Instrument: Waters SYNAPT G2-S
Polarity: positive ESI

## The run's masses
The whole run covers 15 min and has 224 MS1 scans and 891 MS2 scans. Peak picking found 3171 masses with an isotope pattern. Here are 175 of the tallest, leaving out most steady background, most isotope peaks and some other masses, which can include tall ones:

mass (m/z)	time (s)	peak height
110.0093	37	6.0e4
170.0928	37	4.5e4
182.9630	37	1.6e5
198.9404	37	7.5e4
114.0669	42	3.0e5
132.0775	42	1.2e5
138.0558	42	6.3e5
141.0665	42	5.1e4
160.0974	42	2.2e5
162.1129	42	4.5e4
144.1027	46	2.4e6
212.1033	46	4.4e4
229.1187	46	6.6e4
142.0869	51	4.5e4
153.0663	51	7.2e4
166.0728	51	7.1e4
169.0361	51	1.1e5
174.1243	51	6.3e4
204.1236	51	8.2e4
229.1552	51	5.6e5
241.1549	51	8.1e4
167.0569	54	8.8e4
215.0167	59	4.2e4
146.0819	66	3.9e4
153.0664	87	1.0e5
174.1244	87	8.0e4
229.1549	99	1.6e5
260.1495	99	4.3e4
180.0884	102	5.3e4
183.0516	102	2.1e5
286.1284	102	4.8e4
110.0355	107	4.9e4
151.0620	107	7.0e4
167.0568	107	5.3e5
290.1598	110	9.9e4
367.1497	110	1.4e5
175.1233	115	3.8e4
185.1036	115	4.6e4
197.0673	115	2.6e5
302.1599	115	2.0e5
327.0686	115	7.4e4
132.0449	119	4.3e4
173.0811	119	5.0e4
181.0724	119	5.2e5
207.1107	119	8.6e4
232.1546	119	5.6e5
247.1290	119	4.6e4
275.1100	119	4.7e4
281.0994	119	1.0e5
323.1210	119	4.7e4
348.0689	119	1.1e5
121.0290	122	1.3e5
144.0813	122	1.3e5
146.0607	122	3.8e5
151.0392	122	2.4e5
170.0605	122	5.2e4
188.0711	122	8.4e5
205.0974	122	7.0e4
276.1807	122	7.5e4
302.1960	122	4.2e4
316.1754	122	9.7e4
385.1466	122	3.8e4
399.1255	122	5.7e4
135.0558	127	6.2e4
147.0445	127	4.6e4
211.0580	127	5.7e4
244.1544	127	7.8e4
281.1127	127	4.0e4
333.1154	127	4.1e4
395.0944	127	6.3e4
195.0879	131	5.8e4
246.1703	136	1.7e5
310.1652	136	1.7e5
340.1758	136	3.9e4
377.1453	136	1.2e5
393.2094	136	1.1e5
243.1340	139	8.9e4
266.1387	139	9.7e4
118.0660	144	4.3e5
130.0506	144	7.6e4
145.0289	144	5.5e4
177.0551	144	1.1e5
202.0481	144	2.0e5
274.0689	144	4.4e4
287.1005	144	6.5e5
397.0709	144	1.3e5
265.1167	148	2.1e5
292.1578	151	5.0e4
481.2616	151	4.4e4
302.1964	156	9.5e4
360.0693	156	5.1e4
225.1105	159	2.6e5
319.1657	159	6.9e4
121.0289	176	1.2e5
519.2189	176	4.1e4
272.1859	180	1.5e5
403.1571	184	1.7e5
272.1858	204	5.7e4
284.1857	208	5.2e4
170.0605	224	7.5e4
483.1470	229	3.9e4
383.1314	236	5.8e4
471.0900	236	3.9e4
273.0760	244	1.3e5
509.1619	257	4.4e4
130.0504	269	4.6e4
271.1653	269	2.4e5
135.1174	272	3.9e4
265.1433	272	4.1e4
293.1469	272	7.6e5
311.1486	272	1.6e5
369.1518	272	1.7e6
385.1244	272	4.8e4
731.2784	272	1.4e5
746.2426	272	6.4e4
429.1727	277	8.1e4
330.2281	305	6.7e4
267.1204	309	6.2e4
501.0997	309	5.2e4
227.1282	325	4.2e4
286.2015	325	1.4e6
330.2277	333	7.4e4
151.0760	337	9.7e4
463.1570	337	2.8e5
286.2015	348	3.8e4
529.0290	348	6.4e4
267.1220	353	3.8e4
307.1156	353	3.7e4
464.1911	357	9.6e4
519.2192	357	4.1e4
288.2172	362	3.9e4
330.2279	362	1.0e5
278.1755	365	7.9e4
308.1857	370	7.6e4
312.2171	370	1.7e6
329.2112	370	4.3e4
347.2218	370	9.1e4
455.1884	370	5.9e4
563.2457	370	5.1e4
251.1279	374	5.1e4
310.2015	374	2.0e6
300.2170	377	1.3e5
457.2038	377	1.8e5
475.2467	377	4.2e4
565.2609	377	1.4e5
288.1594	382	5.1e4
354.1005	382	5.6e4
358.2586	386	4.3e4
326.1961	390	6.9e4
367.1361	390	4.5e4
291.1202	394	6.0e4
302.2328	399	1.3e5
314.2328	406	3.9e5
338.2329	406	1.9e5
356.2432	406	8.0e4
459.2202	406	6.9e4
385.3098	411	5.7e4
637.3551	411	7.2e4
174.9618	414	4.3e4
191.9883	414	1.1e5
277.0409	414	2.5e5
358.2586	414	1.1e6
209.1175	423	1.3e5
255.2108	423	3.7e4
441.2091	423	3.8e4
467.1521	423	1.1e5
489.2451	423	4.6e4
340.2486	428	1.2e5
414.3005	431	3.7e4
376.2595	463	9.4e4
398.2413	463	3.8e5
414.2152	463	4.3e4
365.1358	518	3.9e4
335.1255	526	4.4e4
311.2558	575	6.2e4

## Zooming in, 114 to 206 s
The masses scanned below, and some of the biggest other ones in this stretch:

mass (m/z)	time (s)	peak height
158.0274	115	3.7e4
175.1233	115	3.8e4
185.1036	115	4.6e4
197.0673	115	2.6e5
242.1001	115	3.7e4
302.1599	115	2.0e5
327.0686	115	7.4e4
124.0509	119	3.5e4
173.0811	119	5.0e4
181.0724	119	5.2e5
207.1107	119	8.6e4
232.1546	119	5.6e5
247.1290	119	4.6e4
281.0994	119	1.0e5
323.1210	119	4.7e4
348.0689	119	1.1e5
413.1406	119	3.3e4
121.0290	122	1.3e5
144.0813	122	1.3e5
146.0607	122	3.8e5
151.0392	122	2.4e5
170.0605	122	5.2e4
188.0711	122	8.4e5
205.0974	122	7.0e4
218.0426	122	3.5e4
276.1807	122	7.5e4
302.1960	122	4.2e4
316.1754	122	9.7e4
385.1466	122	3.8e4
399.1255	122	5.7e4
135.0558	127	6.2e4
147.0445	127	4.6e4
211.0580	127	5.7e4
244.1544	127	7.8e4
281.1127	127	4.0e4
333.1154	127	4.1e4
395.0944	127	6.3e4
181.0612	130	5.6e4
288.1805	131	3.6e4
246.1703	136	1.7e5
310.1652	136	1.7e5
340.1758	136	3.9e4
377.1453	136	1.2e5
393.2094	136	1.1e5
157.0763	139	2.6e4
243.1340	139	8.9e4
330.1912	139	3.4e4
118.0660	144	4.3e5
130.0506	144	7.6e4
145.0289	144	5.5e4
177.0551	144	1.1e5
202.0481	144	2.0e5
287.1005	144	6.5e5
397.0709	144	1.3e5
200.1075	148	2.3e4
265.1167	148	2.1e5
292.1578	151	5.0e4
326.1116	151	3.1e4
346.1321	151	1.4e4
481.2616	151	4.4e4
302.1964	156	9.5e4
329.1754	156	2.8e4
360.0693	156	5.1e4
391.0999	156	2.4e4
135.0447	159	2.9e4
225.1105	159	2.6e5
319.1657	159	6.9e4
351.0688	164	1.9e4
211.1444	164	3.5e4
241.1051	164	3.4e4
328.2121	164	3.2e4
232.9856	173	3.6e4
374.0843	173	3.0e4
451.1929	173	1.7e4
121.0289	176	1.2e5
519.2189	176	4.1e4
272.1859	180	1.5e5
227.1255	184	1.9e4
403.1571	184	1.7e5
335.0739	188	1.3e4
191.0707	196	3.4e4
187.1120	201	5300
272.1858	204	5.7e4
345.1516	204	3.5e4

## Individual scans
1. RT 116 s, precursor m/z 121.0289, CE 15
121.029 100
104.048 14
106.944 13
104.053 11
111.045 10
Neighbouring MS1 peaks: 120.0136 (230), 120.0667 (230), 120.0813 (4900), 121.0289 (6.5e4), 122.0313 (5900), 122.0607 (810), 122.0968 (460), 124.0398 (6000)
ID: Composition C7H5O2+; not identified further. May be an in-source fragment.

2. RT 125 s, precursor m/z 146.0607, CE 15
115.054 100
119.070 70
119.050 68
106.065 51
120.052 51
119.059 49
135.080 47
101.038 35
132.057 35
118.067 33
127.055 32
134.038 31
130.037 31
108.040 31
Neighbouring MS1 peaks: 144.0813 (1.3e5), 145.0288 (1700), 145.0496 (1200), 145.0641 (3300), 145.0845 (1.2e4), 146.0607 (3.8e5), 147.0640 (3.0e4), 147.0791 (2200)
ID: Composition C9H8NO+; not identified further. This scan alone may not settle the call. Much of the strong signal is not assigned to this ion.

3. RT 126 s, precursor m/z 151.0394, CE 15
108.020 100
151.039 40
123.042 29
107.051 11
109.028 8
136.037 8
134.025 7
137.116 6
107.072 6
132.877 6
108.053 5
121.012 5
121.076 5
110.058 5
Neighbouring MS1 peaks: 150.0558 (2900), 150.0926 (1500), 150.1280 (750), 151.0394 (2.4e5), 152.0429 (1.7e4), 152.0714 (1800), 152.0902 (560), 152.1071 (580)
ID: Tentative composition C8H7O3+.
Candidates for C8H6O3 [M+H]+, with the chance of each:
  4-methyl-3,6-dioxocyclohexa-1,4-diene-1-carbaldehyde, CC1=CC(=O)C(C=O)=CC1=O (0.17)
  something else (0.83)
Assigned peaks:
  151.039: C8H7O3+ precursor
  109.028: C6H5O2+
  107.051: C7H7O+

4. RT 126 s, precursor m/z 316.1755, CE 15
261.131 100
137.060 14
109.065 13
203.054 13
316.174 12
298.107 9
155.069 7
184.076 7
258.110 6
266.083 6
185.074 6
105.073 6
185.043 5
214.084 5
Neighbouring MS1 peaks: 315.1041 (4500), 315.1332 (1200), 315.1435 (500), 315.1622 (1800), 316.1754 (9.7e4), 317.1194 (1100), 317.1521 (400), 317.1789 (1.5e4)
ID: Tentative composition C15H26NO6+. This scan alone may not settle the call.

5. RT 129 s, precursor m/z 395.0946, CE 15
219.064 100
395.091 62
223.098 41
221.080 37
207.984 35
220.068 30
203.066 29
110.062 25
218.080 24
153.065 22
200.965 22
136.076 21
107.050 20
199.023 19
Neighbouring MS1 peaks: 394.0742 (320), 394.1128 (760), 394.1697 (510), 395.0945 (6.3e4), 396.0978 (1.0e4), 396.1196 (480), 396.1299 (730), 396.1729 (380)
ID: Tentative composition C16H20NaO10+. This scan alone may not settle the call.

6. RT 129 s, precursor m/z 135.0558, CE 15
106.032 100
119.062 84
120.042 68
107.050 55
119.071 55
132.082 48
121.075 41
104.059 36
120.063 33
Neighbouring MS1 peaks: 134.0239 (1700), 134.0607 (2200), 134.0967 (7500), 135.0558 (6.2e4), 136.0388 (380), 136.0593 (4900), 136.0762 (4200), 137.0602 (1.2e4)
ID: Composition C7H7N2O+; not identified further. This scan alone may not settle the call. Much of the strong signal is not assigned to this ion.

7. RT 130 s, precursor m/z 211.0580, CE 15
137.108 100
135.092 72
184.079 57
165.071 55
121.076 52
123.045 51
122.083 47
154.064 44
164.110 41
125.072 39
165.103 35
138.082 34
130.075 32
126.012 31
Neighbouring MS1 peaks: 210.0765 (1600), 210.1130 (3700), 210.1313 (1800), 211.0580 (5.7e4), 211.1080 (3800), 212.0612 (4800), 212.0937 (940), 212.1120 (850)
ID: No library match. No confident formula.

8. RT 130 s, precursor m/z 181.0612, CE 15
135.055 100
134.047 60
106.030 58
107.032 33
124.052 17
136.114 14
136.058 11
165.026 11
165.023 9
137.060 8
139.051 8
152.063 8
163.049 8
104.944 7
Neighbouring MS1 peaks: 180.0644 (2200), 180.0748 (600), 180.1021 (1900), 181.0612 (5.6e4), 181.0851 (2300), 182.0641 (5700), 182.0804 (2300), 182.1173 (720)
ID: Tentatively Nicotinuric acid, O=C(O)CNC(=O)c1cccnc1 (C8H8N2O3, [M+H]+).
Candidates for C8H8N2O3 [M+H]+, with the chance of each:
  Nicotinuric acid, O=C(O)CNC(=O)c1cccnc1 (0.56)
  something else (0.44)
Assigned peaks:
  163.049: C8H7N2O2+
  139.051: C6H7N2O2+
  135.055: C7H7N2O+
  106.030: C6H4NO+

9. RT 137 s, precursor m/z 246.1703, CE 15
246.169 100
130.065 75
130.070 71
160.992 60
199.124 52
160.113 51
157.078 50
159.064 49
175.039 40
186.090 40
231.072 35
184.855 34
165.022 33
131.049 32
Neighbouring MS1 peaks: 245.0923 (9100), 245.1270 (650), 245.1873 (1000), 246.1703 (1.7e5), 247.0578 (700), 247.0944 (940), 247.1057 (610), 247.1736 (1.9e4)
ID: Tentative composition C12H24NO4+. This scan alone may not settle the call. Much of the strong signal is not assigned to this ion.

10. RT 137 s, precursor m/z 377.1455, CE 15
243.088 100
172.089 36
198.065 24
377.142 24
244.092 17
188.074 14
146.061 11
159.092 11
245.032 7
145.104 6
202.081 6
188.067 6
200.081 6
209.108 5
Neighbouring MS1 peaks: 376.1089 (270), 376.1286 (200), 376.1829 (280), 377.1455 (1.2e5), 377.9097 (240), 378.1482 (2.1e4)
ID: Likely Riboflavin, Cc1cc2nc3c(=O)[nH]c(=O)nc-3n(CC(O)C(O)C(O)CO)c2cc1C (C17H20N4O6, [M+H]+).
Candidates for C17H20N4O6 [M+H]+, with the chance of each:
  Riboflavin, Cc1cc2nc3c(=O)[nH]c(=O)nc-3n(CC(O)C(O)C(O)CO)c2cc1C (0.82)
  something else (0.18)
Assigned peaks:
  377.142: C17H21N4O6+ precursor
  209.108: C14H13N2+
  202.081: C7H12N3O4+
  200.081: C11H10N3O+
  198.065: C11H8N3O+
  188.067: C6H10N3O4+
  159.092: C10H11N2+
  146.061: C9H8NO+

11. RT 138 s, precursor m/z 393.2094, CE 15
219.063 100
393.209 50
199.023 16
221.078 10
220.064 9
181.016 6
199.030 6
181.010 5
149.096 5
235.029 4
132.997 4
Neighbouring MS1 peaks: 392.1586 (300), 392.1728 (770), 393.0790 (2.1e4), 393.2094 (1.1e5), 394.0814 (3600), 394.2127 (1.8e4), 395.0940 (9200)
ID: Tentative composition C16H34NaO9+. Another ion of the same compound would help confirm this. Much of the strong signal is not assigned to this ion.

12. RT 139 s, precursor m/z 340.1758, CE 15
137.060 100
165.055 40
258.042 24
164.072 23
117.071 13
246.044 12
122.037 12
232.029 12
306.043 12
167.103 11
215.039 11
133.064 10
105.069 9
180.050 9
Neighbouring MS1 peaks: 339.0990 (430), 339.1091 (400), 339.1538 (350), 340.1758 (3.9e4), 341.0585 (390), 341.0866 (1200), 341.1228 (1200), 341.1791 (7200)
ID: Tentative composition C17H26NO6+.
Assigned peaks:
  180.050: C5H10NO6+
  165.055: C9H9O3+
  137.060: C8H9O2+
  133.064: C9H9O+
  117.071: C9H9+
  105.069: C8H9+

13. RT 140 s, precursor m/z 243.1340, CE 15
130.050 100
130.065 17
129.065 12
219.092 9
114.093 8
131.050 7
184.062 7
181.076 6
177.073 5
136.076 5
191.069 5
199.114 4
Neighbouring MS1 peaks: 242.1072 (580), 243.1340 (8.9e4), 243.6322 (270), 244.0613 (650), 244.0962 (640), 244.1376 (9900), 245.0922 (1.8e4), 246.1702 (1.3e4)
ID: Ion C11H19N2O4+, likely [M+H]+ of C11H18N2O4; structure open.
Candidates for C11H18N2O4 [M+H]+, with the chance of each:
  C=CCCCC(=O)NC(CCC(N)=O)C(=O)O (in silico) (0.16)
  something else (0.84)
Assigned peaks:
  184.062: C8H10NO4+
  136.076: C8H10NO+
  131.050: C9H7O+
  130.065: C9H8N+
  130.050: C5H8NO3+
  129.065: C5H9N2O2+
  114.093: C6H12NO+

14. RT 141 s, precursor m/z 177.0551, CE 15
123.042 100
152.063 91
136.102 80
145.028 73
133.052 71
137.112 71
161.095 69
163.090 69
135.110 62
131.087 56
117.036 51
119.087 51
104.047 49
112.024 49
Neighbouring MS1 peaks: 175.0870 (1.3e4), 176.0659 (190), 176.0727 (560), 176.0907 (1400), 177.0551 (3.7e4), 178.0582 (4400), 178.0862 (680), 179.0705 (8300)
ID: Tentative composition C10H9O3+. This scan alone may not settle the call. Much of the strong signal is not assigned to this ion.

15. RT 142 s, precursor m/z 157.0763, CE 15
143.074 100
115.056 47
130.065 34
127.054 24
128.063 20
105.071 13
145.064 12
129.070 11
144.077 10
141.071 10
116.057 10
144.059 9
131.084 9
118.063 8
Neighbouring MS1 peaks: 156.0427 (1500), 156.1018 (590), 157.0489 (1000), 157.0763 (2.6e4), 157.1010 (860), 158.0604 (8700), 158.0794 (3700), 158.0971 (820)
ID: Tentative composition C10H9N2+. This scan alone may not settle the call.

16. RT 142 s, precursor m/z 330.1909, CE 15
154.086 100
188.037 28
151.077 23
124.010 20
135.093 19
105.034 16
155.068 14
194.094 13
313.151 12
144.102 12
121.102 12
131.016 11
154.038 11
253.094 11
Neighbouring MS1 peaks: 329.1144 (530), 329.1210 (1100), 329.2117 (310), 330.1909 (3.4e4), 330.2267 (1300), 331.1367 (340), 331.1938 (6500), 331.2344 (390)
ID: A weak lead: CAR 9:2;O2, C16H27NO6, [M+H]+. This scan alone may not settle the call.
Assigned peaks:
  154.086: C8H12NO2+
  151.077: C9H11O2+
  144.102: C7H14NO2+
  121.102: C9H13+
  105.034: C7H5O+

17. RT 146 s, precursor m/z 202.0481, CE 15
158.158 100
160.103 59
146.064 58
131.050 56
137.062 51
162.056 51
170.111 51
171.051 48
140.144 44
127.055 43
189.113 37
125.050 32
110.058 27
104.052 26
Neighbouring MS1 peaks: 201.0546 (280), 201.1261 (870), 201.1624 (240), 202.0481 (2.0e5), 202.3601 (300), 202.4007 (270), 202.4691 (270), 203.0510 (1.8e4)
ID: Tentative composition C9H9NNaO3+. Another ion of the same compound would help confirm this. Much of the strong signal is not assigned to this ion.

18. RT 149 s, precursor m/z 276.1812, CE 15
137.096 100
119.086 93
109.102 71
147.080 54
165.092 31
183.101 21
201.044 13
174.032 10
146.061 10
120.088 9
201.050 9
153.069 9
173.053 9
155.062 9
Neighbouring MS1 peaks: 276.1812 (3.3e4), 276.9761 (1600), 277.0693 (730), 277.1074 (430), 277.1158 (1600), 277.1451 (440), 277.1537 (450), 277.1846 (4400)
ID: Tentative composition C13H26NO5+. This scan alone may not settle the call.
Assigned peaks:
  183.101: C10H15O3+
  165.092: C10H13O2+
  147.080: C10H11O+
  146.061: C9H8NO+
  137.096: C9H13O+
  119.086: C9H11+
  109.102: C8H13+

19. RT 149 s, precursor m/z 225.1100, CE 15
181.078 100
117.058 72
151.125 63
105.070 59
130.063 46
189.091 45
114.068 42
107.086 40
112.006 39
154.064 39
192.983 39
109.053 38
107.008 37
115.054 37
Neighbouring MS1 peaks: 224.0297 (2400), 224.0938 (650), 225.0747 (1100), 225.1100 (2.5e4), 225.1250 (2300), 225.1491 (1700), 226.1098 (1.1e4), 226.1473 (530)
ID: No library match. No confident formula.

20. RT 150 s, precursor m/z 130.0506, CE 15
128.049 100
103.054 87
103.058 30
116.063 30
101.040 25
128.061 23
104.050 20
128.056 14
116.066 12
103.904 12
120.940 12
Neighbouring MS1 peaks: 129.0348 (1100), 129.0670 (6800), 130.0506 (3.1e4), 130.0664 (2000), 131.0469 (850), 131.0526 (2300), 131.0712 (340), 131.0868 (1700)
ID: Comes out with scan 13, which has this ion among its fragments, so it may be a piece broken off in the ion source. Going by this scan only: Tentative composition C5H8NO3+. This scan alone may not settle the call.

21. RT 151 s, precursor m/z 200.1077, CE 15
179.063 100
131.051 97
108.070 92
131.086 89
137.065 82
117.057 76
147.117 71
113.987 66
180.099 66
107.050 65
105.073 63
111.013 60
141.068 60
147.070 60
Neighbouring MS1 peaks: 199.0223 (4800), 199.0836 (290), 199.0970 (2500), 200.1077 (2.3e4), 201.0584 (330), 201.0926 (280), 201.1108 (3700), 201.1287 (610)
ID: Tentative composition C13H14NO+. This scan alone may not settle the call. Much of the strong signal is not assigned to this ion.

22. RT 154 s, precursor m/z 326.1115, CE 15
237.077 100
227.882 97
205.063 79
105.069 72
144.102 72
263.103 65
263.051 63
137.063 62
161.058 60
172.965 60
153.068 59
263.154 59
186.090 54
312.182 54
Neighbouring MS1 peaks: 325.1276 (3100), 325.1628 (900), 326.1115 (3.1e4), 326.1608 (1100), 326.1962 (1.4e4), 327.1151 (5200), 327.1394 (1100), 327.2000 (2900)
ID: Composition C15H17N3NaO4+; not identified further. This scan alone may not settle the call.

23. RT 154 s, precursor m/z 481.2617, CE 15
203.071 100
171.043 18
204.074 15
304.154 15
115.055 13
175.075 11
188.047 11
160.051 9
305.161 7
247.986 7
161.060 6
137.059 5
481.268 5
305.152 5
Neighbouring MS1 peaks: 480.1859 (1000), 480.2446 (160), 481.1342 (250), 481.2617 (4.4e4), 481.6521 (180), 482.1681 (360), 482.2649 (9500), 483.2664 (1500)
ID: Tentative composition C20H42NaO11+. Another ion of the same compound would help confirm this.
Assigned peaks:
  203.071: C12H11O3+
  175.075: C11H11O2+
  161.060: C10H9O2+
  137.059: C8H9O2+
  115.055: C9H7+

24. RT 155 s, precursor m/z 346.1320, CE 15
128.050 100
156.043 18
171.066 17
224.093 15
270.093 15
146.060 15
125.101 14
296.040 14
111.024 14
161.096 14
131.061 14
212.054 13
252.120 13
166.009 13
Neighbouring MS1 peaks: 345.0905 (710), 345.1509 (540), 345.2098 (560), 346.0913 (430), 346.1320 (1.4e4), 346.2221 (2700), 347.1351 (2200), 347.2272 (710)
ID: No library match. No confident formula. Fragments with one fitting formula: 128.050 C9H6N+.

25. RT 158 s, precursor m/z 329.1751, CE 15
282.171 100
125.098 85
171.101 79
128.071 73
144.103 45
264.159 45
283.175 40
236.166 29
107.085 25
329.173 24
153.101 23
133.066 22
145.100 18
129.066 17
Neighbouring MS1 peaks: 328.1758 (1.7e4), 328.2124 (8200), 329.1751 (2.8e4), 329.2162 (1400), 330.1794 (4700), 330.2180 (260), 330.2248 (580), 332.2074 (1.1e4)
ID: Composition C20H25O4+; not identified further. This scan alone may not settle the call. Much of the strong signal is not assigned to this ion.

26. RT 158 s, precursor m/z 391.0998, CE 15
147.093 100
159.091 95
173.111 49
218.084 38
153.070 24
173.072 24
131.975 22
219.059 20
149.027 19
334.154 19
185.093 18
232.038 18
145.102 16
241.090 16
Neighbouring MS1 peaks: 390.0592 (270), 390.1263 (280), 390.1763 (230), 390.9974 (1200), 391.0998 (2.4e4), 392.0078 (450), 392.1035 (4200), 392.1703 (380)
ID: Tentative composition C17H20NaO9+. This scan alone may not settle the call. Much of the strong signal is not assigned to this ion.

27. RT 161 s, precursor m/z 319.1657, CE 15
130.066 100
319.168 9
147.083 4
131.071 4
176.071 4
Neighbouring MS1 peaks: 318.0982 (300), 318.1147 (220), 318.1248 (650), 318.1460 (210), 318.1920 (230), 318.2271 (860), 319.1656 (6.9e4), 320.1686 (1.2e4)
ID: Ion C17H23N2O4+, likely [M+H]+ of C17H22N2O4; structure open. This scan alone may not settle the call.
Assigned peaks:
  319.168: C17H23N2O4+ precursor
  176.071: C10H10NO2+
  130.066: C9H8N+

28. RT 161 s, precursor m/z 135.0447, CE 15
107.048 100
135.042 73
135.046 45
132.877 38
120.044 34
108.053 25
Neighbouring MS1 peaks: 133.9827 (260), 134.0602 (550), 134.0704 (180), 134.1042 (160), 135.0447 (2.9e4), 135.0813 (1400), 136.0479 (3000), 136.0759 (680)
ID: Tentative composition C8H7O2+. This scan alone may not settle the call.
Candidates for C8H6O2 [M+H]+, with the chance of each:
  Phthalaldehyde, O=Cc1ccccc1C=O (0.10)
  something else (0.90)
Assigned peaks:
  107.048: C7H7O+

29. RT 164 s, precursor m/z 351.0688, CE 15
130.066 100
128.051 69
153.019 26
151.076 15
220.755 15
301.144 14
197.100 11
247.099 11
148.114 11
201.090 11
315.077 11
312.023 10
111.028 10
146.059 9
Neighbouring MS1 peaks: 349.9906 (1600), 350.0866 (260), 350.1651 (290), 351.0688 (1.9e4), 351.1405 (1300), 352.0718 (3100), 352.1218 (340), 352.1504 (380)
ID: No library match. No confident formula. Fragments with one fitting formula: 130.066 C9H8N+, 128.051 C9H6N+. Possible markers: 130.066 (indole methylene).

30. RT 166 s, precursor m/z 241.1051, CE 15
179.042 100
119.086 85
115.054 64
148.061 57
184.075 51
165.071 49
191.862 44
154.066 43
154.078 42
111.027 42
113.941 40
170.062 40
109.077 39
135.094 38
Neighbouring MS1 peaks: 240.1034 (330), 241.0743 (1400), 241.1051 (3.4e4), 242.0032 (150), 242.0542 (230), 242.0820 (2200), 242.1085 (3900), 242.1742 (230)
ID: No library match. No confident formula. Fragments with one fitting formula: 109.077 C6H9N2+.

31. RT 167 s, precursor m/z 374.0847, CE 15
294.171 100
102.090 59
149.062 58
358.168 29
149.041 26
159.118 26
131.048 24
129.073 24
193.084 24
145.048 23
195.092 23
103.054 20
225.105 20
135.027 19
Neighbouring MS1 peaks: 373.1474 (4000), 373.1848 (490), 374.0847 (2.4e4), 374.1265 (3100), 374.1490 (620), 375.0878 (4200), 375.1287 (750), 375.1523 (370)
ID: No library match. No confident formula. Fragments with one fitting formula: 159.118 C12H15+.

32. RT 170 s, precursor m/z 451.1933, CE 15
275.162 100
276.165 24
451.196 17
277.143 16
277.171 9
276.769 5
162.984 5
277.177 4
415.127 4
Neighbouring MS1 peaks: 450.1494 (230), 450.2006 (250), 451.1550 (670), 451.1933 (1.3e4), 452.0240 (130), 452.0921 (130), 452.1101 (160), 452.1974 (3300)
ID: Ion C21H32NaO9+, likely [M+Na]+ of C21H32O9; structure open. This scan alone may not settle the call.
Assigned peaks:
  451.196: C21H32NaO9+ precursor
  277.177: C15H26NaO3+
  275.162: C15H24NaO3+

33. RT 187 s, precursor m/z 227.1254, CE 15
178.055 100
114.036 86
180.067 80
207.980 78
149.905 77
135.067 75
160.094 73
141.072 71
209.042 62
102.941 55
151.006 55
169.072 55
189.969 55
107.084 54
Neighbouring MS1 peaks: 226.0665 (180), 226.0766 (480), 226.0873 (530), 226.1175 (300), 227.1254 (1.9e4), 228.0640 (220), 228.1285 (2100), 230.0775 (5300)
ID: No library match. No confident formula.

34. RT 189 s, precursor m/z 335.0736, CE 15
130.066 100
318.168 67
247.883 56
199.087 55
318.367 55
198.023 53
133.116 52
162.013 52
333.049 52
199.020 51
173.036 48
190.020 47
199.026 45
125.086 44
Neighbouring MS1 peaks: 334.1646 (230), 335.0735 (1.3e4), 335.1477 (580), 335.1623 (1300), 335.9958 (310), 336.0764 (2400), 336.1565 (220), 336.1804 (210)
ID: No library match. No confident formula. Fragments with one fitting formula: 130.066 C9H8N+. Possible markers: 130.066 (indole methylene).

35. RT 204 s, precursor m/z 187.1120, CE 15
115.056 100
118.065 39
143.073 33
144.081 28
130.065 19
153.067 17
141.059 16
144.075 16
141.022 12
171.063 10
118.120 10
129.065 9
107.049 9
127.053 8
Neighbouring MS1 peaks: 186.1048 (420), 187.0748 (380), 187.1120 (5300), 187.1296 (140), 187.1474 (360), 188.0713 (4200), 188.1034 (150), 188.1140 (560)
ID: Tentative composition C13H15O+. May be an in-source fragment. Much of the strong signal is not assigned to this ion.

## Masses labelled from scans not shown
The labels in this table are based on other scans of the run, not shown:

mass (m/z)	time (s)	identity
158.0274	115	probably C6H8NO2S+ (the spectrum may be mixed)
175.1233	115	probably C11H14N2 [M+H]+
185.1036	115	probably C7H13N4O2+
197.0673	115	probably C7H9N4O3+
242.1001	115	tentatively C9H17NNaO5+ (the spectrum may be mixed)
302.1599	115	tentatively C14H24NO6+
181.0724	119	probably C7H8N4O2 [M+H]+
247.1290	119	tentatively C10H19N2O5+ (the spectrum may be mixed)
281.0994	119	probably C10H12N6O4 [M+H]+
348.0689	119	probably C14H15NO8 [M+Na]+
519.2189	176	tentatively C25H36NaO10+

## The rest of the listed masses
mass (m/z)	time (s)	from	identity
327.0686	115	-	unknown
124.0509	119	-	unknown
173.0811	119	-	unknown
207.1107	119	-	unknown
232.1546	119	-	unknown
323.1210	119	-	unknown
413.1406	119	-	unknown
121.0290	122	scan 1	probably C7H5O2+
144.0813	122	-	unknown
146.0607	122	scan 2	probably C9H8NO+ (the spectrum may be mixed)
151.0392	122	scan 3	tentatively C8H7O3+, in a PEG-type series, so probably a contaminant
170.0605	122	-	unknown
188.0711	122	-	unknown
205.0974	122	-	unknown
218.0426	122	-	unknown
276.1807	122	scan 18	tentatively C13H26NO5+
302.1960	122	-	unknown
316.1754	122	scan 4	tentatively C15H26NO6+
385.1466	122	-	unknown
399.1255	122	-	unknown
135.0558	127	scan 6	probably C7H7N2O+ (the spectrum may be mixed)
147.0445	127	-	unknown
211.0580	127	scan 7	unknown
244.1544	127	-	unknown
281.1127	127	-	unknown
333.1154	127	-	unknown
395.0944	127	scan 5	tentatively C16H20NaO10+
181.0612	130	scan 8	tentatively Nicotinuric acid, C8H8N2O3 [M+H]+
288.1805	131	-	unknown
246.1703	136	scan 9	tentatively C12H24NO4+ (the spectrum may be mixed)
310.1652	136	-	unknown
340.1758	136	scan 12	tentatively C17H26NO6+
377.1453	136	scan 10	likely Riboflavin, C17H20N4O6 [M+H]+
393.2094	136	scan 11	tentatively C16H34NaO9+ (the spectrum may be mixed)
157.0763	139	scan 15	tentatively C10H9N2+
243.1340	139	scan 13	probably C11H18N2O4 [M+H]+
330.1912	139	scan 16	tentatively CAR 9:2;O2, C16H27NO6 [M+H]+
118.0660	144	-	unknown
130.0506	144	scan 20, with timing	C5H8NO3+, probably an in-source fragment of the molecule that gives 243.1340 (C11H18N2O4)
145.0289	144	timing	probably an in-source fragment of the molecule that gives 177.0551 (tentatively C10H9O3+)
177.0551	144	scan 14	tentatively C10H9O3+ (the spectrum may be mixed)
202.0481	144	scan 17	tentatively C9H9NNaO3+ (the spectrum may be mixed)
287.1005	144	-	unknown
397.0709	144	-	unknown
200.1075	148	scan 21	tentatively C13H14NO+ (the spectrum may be mixed)
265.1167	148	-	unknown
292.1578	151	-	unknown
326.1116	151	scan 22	probably C15H17N3NaO4+
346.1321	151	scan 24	unknown
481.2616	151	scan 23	tentatively C20H42NaO11+
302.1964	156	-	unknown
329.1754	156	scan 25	probably C20H25O4+ (the spectrum may be mixed)
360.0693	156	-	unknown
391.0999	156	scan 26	tentatively C17H20NaO9+ (the spectrum may be mixed)
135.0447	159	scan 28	tentatively C8H7O2+
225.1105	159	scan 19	unknown
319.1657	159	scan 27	probably C17H22N2O4 [M+H]+
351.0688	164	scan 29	unknown
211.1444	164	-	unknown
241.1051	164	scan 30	unknown
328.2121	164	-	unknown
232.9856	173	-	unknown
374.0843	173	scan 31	unknown
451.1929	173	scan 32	probably C21H32O9 [M+Na]+
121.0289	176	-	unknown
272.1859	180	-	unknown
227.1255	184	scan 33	unknown
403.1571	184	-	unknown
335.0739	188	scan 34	unknown
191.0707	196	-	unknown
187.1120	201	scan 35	tentatively C13H15O+ (the spectrum may be mixed)
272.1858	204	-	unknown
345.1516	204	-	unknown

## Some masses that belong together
- At 139 s, 2 masses probably come from one molecule, C11H18N2O4: 243.1340 [M+H]+ and 130.0506 fragment.